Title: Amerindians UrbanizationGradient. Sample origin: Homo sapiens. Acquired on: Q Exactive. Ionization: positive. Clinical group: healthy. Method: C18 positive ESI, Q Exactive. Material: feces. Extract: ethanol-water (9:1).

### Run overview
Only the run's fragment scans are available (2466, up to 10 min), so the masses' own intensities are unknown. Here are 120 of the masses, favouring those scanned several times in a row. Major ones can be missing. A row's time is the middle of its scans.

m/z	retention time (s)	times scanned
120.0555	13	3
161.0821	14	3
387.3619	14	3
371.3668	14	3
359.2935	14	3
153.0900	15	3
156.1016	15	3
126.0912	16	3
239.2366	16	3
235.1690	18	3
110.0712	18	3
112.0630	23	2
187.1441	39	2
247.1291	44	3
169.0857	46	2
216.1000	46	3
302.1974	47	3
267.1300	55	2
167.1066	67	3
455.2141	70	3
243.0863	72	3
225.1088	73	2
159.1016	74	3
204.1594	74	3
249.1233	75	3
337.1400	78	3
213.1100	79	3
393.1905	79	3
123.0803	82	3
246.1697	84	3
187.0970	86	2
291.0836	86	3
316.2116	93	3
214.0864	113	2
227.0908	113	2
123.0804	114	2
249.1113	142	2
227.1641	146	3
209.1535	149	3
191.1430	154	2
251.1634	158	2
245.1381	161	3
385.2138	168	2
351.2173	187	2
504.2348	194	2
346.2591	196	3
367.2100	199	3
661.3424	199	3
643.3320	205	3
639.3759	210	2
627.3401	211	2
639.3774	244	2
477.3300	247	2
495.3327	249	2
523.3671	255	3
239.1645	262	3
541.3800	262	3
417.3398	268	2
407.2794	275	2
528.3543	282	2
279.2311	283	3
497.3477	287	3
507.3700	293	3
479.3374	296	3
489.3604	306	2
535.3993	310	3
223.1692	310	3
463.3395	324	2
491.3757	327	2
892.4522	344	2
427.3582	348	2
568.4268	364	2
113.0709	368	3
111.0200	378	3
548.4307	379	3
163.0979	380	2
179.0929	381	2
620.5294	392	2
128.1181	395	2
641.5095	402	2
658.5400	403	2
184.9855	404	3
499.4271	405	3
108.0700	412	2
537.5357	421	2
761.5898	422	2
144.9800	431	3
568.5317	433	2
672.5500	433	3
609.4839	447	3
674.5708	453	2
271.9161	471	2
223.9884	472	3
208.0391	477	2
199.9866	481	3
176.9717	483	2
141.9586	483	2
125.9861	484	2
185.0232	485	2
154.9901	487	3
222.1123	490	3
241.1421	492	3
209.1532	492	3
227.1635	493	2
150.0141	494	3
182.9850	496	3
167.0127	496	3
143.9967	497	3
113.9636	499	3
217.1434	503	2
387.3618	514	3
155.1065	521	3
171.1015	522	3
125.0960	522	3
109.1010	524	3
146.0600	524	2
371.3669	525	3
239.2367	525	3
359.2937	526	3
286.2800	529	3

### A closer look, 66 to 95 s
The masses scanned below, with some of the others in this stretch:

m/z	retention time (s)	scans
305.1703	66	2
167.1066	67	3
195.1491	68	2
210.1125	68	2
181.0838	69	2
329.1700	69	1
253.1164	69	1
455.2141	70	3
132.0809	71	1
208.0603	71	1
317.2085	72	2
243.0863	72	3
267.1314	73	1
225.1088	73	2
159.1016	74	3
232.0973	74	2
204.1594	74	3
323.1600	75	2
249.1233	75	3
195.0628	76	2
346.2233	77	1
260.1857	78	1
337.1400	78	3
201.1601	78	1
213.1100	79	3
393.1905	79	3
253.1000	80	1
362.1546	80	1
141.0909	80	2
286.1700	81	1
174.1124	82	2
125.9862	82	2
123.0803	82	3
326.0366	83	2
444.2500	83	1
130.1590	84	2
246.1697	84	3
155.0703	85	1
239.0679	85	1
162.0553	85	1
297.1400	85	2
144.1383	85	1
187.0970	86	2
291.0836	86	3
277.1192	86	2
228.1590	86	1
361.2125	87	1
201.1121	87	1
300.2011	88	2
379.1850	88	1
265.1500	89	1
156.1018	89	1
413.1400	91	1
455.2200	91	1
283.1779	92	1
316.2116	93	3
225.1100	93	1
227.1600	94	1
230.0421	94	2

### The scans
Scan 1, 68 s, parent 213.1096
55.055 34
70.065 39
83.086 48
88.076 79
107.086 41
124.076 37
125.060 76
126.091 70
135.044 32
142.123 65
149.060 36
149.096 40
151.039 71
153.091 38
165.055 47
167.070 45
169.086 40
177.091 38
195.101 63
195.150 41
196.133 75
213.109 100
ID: Low-mass fragments fit 88.076 C4H10NO+, 83.086 C6H11+, 70.065 C4H8N+, 55.055 C4H7+.

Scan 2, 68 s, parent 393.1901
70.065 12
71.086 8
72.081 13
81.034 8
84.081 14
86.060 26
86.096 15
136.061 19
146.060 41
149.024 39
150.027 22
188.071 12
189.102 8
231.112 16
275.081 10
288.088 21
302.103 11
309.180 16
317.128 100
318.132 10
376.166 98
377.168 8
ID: Ion formula probably C22H25N4O3+. A better scan would help confirm this.
Assigned peaks:
70.065 C4H8N+
71.086 C5H11+
72.081 C4H10N+
81.034 C5H5O+
84.081 C5H10N+
86.060 C4H8NO+
86.096 C5H12N+
146.060 C9H8NO+
149.024 C8H5O3+
188.071 C11H10NO2+
189.102 C11H13N2O+
231.112 C13H15N2O2+
275.081 C17H11N2O2+
302.103 C19H14N2O2+•
317.128 C20H17N2O2+ loss of C2H8N2O
376.166 C22H22N3O3+ loss of NH3
Chance of each structure for C22H21N3O3 [M+NH4]+:
COc1ccc2[nH]c(C=C3C(=O)Nc4ccccc43)c(CCNC(C)=O)c2c1 (in silico) (0.11)
other (0.89)

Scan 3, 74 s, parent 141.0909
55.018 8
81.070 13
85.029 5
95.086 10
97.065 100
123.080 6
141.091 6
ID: Ion formula C8H13O2+; adduct and structure open.
Assigned peaks:
55.018 C3H3O+ loss of C5H10O
81.070 C6H9+ loss of C2H4O2
85.029 C4H5O2+ loss of C4H8
95.086 C7H11+ loss of CH2O2
97.065 C6H9O+ loss of C2H4O
123.080 C8H11O+ loss of H2O
141.091 precursor

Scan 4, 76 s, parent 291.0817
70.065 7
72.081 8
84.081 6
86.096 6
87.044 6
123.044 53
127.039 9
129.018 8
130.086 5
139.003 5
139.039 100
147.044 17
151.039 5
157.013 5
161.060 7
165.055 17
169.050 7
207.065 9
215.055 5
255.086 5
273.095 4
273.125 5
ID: Tentative formulas, best first: C10H15N2O8+, score 0.60. The first would be C10H14N2O8 as [M+H]+. If C10H15N2O8+: fragments: 215.055 C9H11O6+, 169.050 C8H9O4+, 165.055 C9H9O3+, 157.013 C6H5O5+, 151.039 C8H7O3+, 147.044 C9H7O2+, 139.039 C7H7O3+, 130.086 C6H12NO2+, 129.018 C5H5O4+, 127.039 C6H7O3+, 123.044 C7H7O2+, 87.044 C4H7O2+, 86.096 C5H12N+, 84.081 C5H10N+, 72.081 C4H10N+, 70.065 C4H8N+.

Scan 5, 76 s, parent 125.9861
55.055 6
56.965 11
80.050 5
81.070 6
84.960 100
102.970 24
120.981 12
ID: Likely calcium adduct ion: CaC3H4NO2+.

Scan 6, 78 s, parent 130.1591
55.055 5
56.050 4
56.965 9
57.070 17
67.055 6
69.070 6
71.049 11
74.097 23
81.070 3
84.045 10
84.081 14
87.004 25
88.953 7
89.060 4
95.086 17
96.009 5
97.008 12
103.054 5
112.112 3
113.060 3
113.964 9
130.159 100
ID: Ion formula C8H20N+; adduct and structure open.

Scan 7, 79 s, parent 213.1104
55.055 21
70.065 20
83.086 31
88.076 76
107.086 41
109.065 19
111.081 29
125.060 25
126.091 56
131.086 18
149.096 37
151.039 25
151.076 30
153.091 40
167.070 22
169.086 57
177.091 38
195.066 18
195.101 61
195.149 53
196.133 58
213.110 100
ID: Mass differences fit H2O to 195.101, C2H6O to 167.070. Low-mass fragments fit 107.086 C8H11+, 88.076 C4H10NO+, 83.086 C6H11+, 70.065 C4H8N+, 55.055 C4H7+.

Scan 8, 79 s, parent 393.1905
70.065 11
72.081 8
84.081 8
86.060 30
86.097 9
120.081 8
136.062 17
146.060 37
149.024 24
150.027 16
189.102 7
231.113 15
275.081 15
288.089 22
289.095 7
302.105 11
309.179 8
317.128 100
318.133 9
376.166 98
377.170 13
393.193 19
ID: Ion formula probably C22H25N4O3+. A better scan would help confirm this.
Assigned peaks:
70.065 C4H8N+
72.081 C4H10N+
84.081 C5H10N+
86.060 C4H8NO+
86.097 C5H12N+
120.081 C8H10N+
146.060 C9H8NO+
149.024 C8H5O3+
189.102 C11H13N2O+
231.113 C13H15N2O2+
275.081 C17H11N2O2+
288.089 C18H12N2O2+•
302.105 C19H14N2O2+•
317.128 C20H17N2O2+ loss of C2H8N2O
376.166 C22H22N3O3+ loss of NH3
393.193 precursor
Chance of each structure for C22H21N3O3 [M+NH4]+:
COc1ccc2[nH]c(C=C3C(=O)Nc4ccccc43)c(CCNC(C)=O)c2c1 (in silico) (0.11)
other (0.89)

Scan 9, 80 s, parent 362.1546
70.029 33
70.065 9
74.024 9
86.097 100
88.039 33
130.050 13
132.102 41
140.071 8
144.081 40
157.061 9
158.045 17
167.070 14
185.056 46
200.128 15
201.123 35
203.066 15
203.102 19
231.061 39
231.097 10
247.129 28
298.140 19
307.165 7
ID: Likely formula C14H23N3O8 ([M+H]+, ion C14H24N3O8+).
Assigned peaks:
70.029 C3H4NO+
70.065 C4H8N+
74.024 C2H4NO2+
86.097 C5H12N+
88.039 C3H6NO2+
130.050 C5H8NO3+
132.102 C6H14NO2+
140.071 C7H10NO2+
144.081 C10H10N+
157.061 C6H9N2O3+
158.045 C6H8NO4+
167.070 C9H11O3+
185.056 C7H9N2O4+
200.128 C10H18NO3+
201.123 C9H17N2O3+
203.066 C7H11N2O5+
203.102 C8H15N2O4+
231.061 C8H11N2O6+
231.097 C9H15N2O5+
247.129 C10H19N2O5+
298.140 C13H20N3O5+ loss of CH2O2 + H2O
Chance of each structure for C14H23N3O8 [M+H]+:
Asp-Asp-Leu, CC(C)CC(NC(=O)C(CC(=O)O)NC(=O)C(N)CC(=O)O)C(=O)O (0.10)
Asp-Asp-Ile, CCC(C)C(NC(=O)C(CC(=O)O)NC(=O)C(N)CC(=O)O)C(=O)O (0.10)
other (0.80)

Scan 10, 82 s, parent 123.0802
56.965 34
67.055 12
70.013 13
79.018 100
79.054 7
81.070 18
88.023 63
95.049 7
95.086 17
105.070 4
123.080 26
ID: Likely formula C8H10O ([M+H]+, ion C8H11O+).
Assigned peaks:
67.055 C5H7+ loss of C3H4O
79.018 C5H3O+ loss of C3H8
79.054 C6H7+ loss of C2H4O
81.070 C6H9+ loss of C2H2O
95.049 C6H7O+ loss of C2H4
95.086 C7H11+ loss of CO
105.070 C8H9+ loss of H2O
123.080 precursor

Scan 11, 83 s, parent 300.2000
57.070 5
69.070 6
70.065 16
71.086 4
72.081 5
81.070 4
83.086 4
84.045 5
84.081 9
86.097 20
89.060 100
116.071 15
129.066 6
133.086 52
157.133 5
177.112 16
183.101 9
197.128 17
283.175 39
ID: C12H26O7, seen as [M+NH4]+; assigned to Hexaethylene glycol, OCCOCCOCCOCCOCCOCCO. Likely class: Organooxygen compounds.
Assigned peaks:
57.070 C4H9+
69.070 C5H9+
71.086 C5H11+
81.070 C6H9+
83.086 C6H11+
89.060 C4H9O2+ (*CCOCCO)
183.101 C10H15O3+
283.175 C12H27O7+ loss of NH3
Chance of each structure for C12H26O7 [M+NH4]+:
Hexaethylene glycol, OCCOCCOCCOCCOCCOCCO (0.93)
other (0.07)

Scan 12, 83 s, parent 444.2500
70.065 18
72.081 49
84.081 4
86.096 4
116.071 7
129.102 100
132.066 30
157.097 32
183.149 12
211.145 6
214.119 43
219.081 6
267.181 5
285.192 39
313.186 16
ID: Low-mass fragments fit 132.066 C5H10NO3+, 116.071 C5H10NO2+, 72.081 C4H10N+, 70.065 C4H8N+.

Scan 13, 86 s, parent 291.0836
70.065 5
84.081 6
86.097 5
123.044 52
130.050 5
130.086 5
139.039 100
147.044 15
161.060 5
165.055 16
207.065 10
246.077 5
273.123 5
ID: [M+H]+ of C15H14O6, probably epicatechin, Oc1cc(O)c2c(c1)OC(c1ccc(O)c(O)c1)C(O)C2. Likely class: Flavonoids.
Assigned peaks:
123.044 C7H7O2+
139.039 C7H7O3+
147.044 C9H7O2+
161.060 C10H9O2+
165.055 C9H9O3+
207.065 C11H11O4+ loss of C4H4O2
Chance of each structure for C15H14O6 [M+H]+:
epicatechin, Oc1cc(O)c2c(c1)OC(c1ccc(O)c(O)c1)C(O)C2 (0.81)
other (0.19)

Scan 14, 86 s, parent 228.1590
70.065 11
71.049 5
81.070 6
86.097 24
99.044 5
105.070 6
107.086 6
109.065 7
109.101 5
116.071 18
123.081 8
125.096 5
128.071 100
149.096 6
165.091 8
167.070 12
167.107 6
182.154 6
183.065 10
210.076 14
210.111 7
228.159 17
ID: Likely formula C12H21NO3 ([M+H]+, ion C12H22NO3+).
Assigned peaks:
70.065 C4H8N+
71.049 C4H7O+
81.070 C6H9+
86.097 C5H12N+
99.044 C5H7O2+
105.070 C8H9+
107.086 C8H11+
109.065 C7H9O+
109.101 C8H13+
116.071 C5H10NO2+
123.081 C8H11O+
125.096 C8H13O+
128.071 C6H10NO2+
149.096 C10H13O+
165.091 C10H13O2+
167.107 C10H15O2+ loss of C2H7NO
182.154 C11H20NO+ loss of CH2O2
228.159 precursor

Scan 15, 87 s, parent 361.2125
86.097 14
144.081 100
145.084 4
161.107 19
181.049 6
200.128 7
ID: Likely formula C20H28N2O4 ([M+H]+, ion C20H29N2O4+).
Assigned peaks:
86.097 C5H12N+
144.081 C10H10N+
161.107 C10H13N2+
181.049 C9H9O4+
200.128 C10H18NO3+
Chance of each structure for C20H28N2O4 [M+H]+:
O=C(CCCCCCCC(O)C(=O)O)NCCc1c[nH]c2ccccc12 (in silico) (0.14)
O=C(O)CCCCCCC(O)CC(=O)NCCc1c[nH]c2ccccc12 (in silico) (0.05)
other (0.81)

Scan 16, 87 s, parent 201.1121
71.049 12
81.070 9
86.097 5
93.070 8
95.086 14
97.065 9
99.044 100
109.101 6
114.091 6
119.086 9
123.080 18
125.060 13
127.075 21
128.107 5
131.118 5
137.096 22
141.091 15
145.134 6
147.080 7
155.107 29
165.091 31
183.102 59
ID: Ion formula C10H17O4+; adduct and structure open. May be an in-source fragment.
Assigned peaks:
71.049 C4H7O+
81.070 C6H9+
93.070 C7H9+
95.086 C7H11+
97.065 C6H9O+
99.044 C5H7O2+
109.101 C8H13+ loss of C2H4O4
119.086 C9H11+
123.080 C8H11O+ loss of C2H6O3
125.060 C7H9O2+ loss of C3H8O2
127.075 C7H11O2+ loss of C3H6O2
137.096 C9H13O+ loss of CH2O2 + H2O
141.091 C8H13O2+ loss of C2H4O2
147.080 C10H11O+ loss of 3 H2O
155.107 C9H15O2+ loss of CH2O2
165.091 C10H13O2+ loss of 2 H2O
183.102 C10H15O3+ loss of H2O

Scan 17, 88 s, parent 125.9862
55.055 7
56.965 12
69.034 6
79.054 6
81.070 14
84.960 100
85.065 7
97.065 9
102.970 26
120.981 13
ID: Likely calcium adduct ion: CaC3H4NO2+.

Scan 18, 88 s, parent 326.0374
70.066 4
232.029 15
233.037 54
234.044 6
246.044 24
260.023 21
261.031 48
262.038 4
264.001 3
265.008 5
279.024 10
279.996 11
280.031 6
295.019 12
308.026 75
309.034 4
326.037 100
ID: [M+H]+ of C11H11N5O3S2, probably Urothion, CSc1c(C(O)CO)sc2nc3nc(N)[nH]c(=O)c3nc12. Likely class: Pteridines and derivatives.
Assigned peaks:
70.066 C4H8N+
232.029 C9H6N5OS+ loss of C2H6O2S
233.037 C9H7N5OS+•
234.044 C9H8N5OS+ loss of C2H4O2S
246.044 C10H8N5OS+ loss of CH4O2S
260.023 C10H6N5O2S+
261.031 C10H7N5O2S+•
262.038 C10H8N5O2S+ loss of CH4OS
264.001 C9H6N5OS2+ (*c1sc2nc3nc(N)[nH]c(=O)c3nc2c1SC)
279.024 C10H9N5OS2+•
279.996 C9H6N5O2S2+ loss of C2H6O
280.031 C10H10N5OS2+ loss of CH2O2
295.019 C10H9N5O2S2+•
308.026 C11H10N5O2S2+ loss of H2O
326.037 precursor
Chance of each structure for C11H11N5O3S2 [M+H]+:
Urothion, CSc1c(C(O)CO)sc2nc3nc(N)[nH]c(=O)c3nc12 (0.77)
other (0.23)

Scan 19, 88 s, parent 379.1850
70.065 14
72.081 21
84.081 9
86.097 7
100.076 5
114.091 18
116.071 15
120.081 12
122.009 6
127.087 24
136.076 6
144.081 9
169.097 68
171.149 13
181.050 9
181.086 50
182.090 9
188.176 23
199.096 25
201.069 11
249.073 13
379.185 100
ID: Low-mass fragments fit 144.081 C10H10N+, 120.081 C8H10N+, 116.071 C5H10NO2+, 86.097 C5H12N+, 84.081 C5H10N+, 72.081 C4H10N+, 70.065 C4H8N+. Tentative formulas, best first: C19H27N2O6+, score 0.12.

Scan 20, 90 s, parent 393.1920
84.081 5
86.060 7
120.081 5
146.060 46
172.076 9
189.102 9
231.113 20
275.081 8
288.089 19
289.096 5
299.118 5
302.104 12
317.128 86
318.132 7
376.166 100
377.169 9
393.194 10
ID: Ion formula probably C22H25N4O3+.
Assigned peaks:
84.081 C5H10N+
86.060 C4H8NO+
120.081 C8H10N+
146.060 C9H8NO+
172.076 C11H10NO+
189.102 C11H13N2O+
231.113 C13H15N2O2+
275.081 C17H11N2O2+
288.089 C18H12N2O2+•
289.096 C18H13N2O2+
299.118 C20H15N2O+
302.104 C19H14N2O2+•
317.128 C20H17N2O2+ loss of C2H8N2O
376.166 C22H22N3O3+ loss of NH3
393.194 precursor
Chance of each structure for C22H21N3O3 [M+NH4]+:
COc1ccc2[nH]c(C=C3C(=O)Nc4ccccc43)c(CCNC(C)=O)c2c1 (in silico) (0.17)
other (0.83)

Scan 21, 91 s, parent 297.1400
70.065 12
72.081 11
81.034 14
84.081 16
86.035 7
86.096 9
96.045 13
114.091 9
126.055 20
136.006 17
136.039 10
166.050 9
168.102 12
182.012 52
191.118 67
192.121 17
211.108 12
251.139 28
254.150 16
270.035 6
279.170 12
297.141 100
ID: Ion formula probably C12H22N2NaO5+. A better scan would help confirm this.
Assigned peaks:
70.065 C4H8N+
72.081 C4H10N+
81.034 C5H5O+
84.081 C5H10N+
86.096 C5H12N+
96.045 C5H6NO+
114.091 C6H12NO+
126.055 C6H8NO2+
136.039 C7H6NO2+
168.102 C9H14NO2+
191.118 C11H15N2O+
211.108 C10H15N2O3+
297.141 precursor

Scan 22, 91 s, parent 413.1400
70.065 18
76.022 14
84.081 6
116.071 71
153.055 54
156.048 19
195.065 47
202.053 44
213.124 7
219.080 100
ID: Tentatively N6-Threonylcarbamoyladenosine, CC(O)C(NC(=O)Nc1ncnc2c1ncn2C1OC(CO)C(O)C1O)C(=O)O (C15H20N6O8, [M+H]+). Likely class: Purine nucleosides. A better scan would help confirm this.
Assigned peaks:
70.065 C4H8N+
84.081 C5H10N+
116.071 C5H10NO2+
153.055 C8H9O3+
195.065 C10H11O4+
213.124 C10H17N2O3+
219.080 C14H9N3+•
Chance of each structure for C15H20N6O8 [M+H]+:
N6-Threonylcarbamoyladenosine, CC(O)C(NC(=O)Nc1ncnc2c1ncn2C1OC(CO)C(O)C1O)C(=O)O (0.64)
other (0.36)

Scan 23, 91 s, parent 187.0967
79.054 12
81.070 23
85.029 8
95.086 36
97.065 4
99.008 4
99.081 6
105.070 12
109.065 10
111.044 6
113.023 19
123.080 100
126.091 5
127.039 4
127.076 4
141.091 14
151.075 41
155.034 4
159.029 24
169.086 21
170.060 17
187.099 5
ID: Likely formula C9H14O4 ([M+H]+, ion C9H15O4+).
Assigned peaks:
79.054 C6H7+
81.070 C6H9+
85.029 C4H5O2+
95.086 C7H11+ loss of C2H4O4
97.065 C6H9O+ loss of C3H6O3
99.008 C4H3O3+ loss of C5H12O
99.081 C6H11O+ loss of C3H4O3
105.070 C8H9+
109.065 C7H9O+ loss of C2H6O3
111.044 C6H7O2+ loss of C3H8O2
113.023 C5H5O3+ loss of C4H10O
123.080 C8H11O+ loss of CH2O2 + H2O
127.039 C6H7O3+ loss of C3H8O
127.076 C7H11O2+ loss of C2H4O2
141.091 C8H13O2+ loss of CH2O2
151.075 C9H11O2+ loss of 2 H2O
169.086 C9H13O3+ loss of H2O
187.099 precursor

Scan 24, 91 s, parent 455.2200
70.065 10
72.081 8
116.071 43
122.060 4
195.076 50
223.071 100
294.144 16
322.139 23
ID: Low-mass fragments fit 116.071 C5H10NO2+, 72.081 C4H10N+, 70.065 C4H8N+. Tentative formulas, best first: C22H35N2O6S+, score 0.12.

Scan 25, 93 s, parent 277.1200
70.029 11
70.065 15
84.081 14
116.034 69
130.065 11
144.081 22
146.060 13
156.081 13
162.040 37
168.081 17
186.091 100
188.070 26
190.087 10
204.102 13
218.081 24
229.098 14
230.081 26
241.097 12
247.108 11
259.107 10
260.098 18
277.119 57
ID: Likely formula C14H16N2O4 ([M+H]+, ion C14H17N2O4+).
Assigned peaks:
70.029 C3H4NO+
70.065 C4H8N+
84.081 C5H10N+
116.034 C4H6NO3+
130.065 C9H8N+
144.081 C10H10N+
146.060 C9H8NO+
156.081 C11H10N+
168.081 C12H10N+
186.091 C12H12NO+ loss of C2H5NO3
188.070 C11H10NO2+ loss of C3H7NO2
190.087 C11H12NO2+ loss of C3H5NO2
204.102 C12H14NO2+ loss of C2H3NO2
218.081 C12H12NO3+ loss of C2H5NO
229.098 C13H13N2O2+ loss of CH4O2
230.081 C13H12NO3+ loss of CH5NO
241.097 C14H13N2O2+ loss of 2 H2O
247.108 C13H15N2O3+ loss of CH2O
259.107 C14H15N2O3+ loss of H2O
277.119 precursor

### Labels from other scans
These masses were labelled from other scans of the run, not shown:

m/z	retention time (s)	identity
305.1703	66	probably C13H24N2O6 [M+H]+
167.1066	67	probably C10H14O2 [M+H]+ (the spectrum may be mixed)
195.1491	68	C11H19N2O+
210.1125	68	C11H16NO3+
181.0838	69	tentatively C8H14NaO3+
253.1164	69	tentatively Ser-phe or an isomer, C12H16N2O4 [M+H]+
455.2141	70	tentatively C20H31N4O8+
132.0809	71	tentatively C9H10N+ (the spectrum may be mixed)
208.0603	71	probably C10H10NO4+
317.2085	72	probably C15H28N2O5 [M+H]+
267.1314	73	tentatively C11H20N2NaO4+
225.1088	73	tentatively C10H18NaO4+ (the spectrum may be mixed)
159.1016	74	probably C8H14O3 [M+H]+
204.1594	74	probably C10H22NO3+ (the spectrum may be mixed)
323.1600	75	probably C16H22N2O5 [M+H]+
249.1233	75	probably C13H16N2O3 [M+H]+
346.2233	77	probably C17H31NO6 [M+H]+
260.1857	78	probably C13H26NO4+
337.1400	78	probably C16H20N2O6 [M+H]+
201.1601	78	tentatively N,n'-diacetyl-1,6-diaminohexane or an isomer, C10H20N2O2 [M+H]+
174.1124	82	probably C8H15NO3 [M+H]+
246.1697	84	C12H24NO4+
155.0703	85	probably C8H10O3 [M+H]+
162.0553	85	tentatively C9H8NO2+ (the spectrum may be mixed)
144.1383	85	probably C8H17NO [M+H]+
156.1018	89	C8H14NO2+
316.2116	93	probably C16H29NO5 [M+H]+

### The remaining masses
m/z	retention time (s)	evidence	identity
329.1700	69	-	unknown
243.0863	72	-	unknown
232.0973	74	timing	probably [M+H-NH3]+ of the molecule that gives 249.1233 (C13H16N2O3)
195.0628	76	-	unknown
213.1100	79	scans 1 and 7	unknown
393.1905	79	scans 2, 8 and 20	tentatively C22H25N4O3+
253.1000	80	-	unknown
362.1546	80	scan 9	probably C14H23N3O8 [M+H]+
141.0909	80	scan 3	C8H13O2+
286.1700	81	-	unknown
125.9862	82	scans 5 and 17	probably a calcium adduct ion
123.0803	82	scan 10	probably C8H10O [M+H]+
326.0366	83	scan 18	likely Urothion, C11H11N5O3S2 [M+H]+
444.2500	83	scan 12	unknown
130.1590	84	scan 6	probably C8H20N+
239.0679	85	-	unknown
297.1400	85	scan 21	tentatively C12H22N2NaO5+
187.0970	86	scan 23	probably C9H14O4 [M+H]+
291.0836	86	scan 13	likely epicatechin, C15H14O6 [M+H]+
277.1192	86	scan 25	probably C14H16N2O4 [M+H]+
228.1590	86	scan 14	probably C12H21NO3 [M+H]+
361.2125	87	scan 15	probably C20H28N2O4 [M+H]+
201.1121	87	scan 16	C10H17O4+
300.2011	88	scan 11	Hexaethylene glycol, C12H26O7 [M+NH4]+, usually a lab contaminant
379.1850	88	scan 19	unknown
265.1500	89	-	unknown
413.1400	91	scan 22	tentatively N6-Threonylcarbamoyladenosine, C15H20N6O8 [M+H]+
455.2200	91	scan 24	unknown
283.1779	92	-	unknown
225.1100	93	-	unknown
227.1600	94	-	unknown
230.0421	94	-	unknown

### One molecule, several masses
- At 75 s, 2 masses probably come from one molecule, C13H16N2O3: 249.1233 [M+H]+ and 232.0973 [M+H-NH3]+.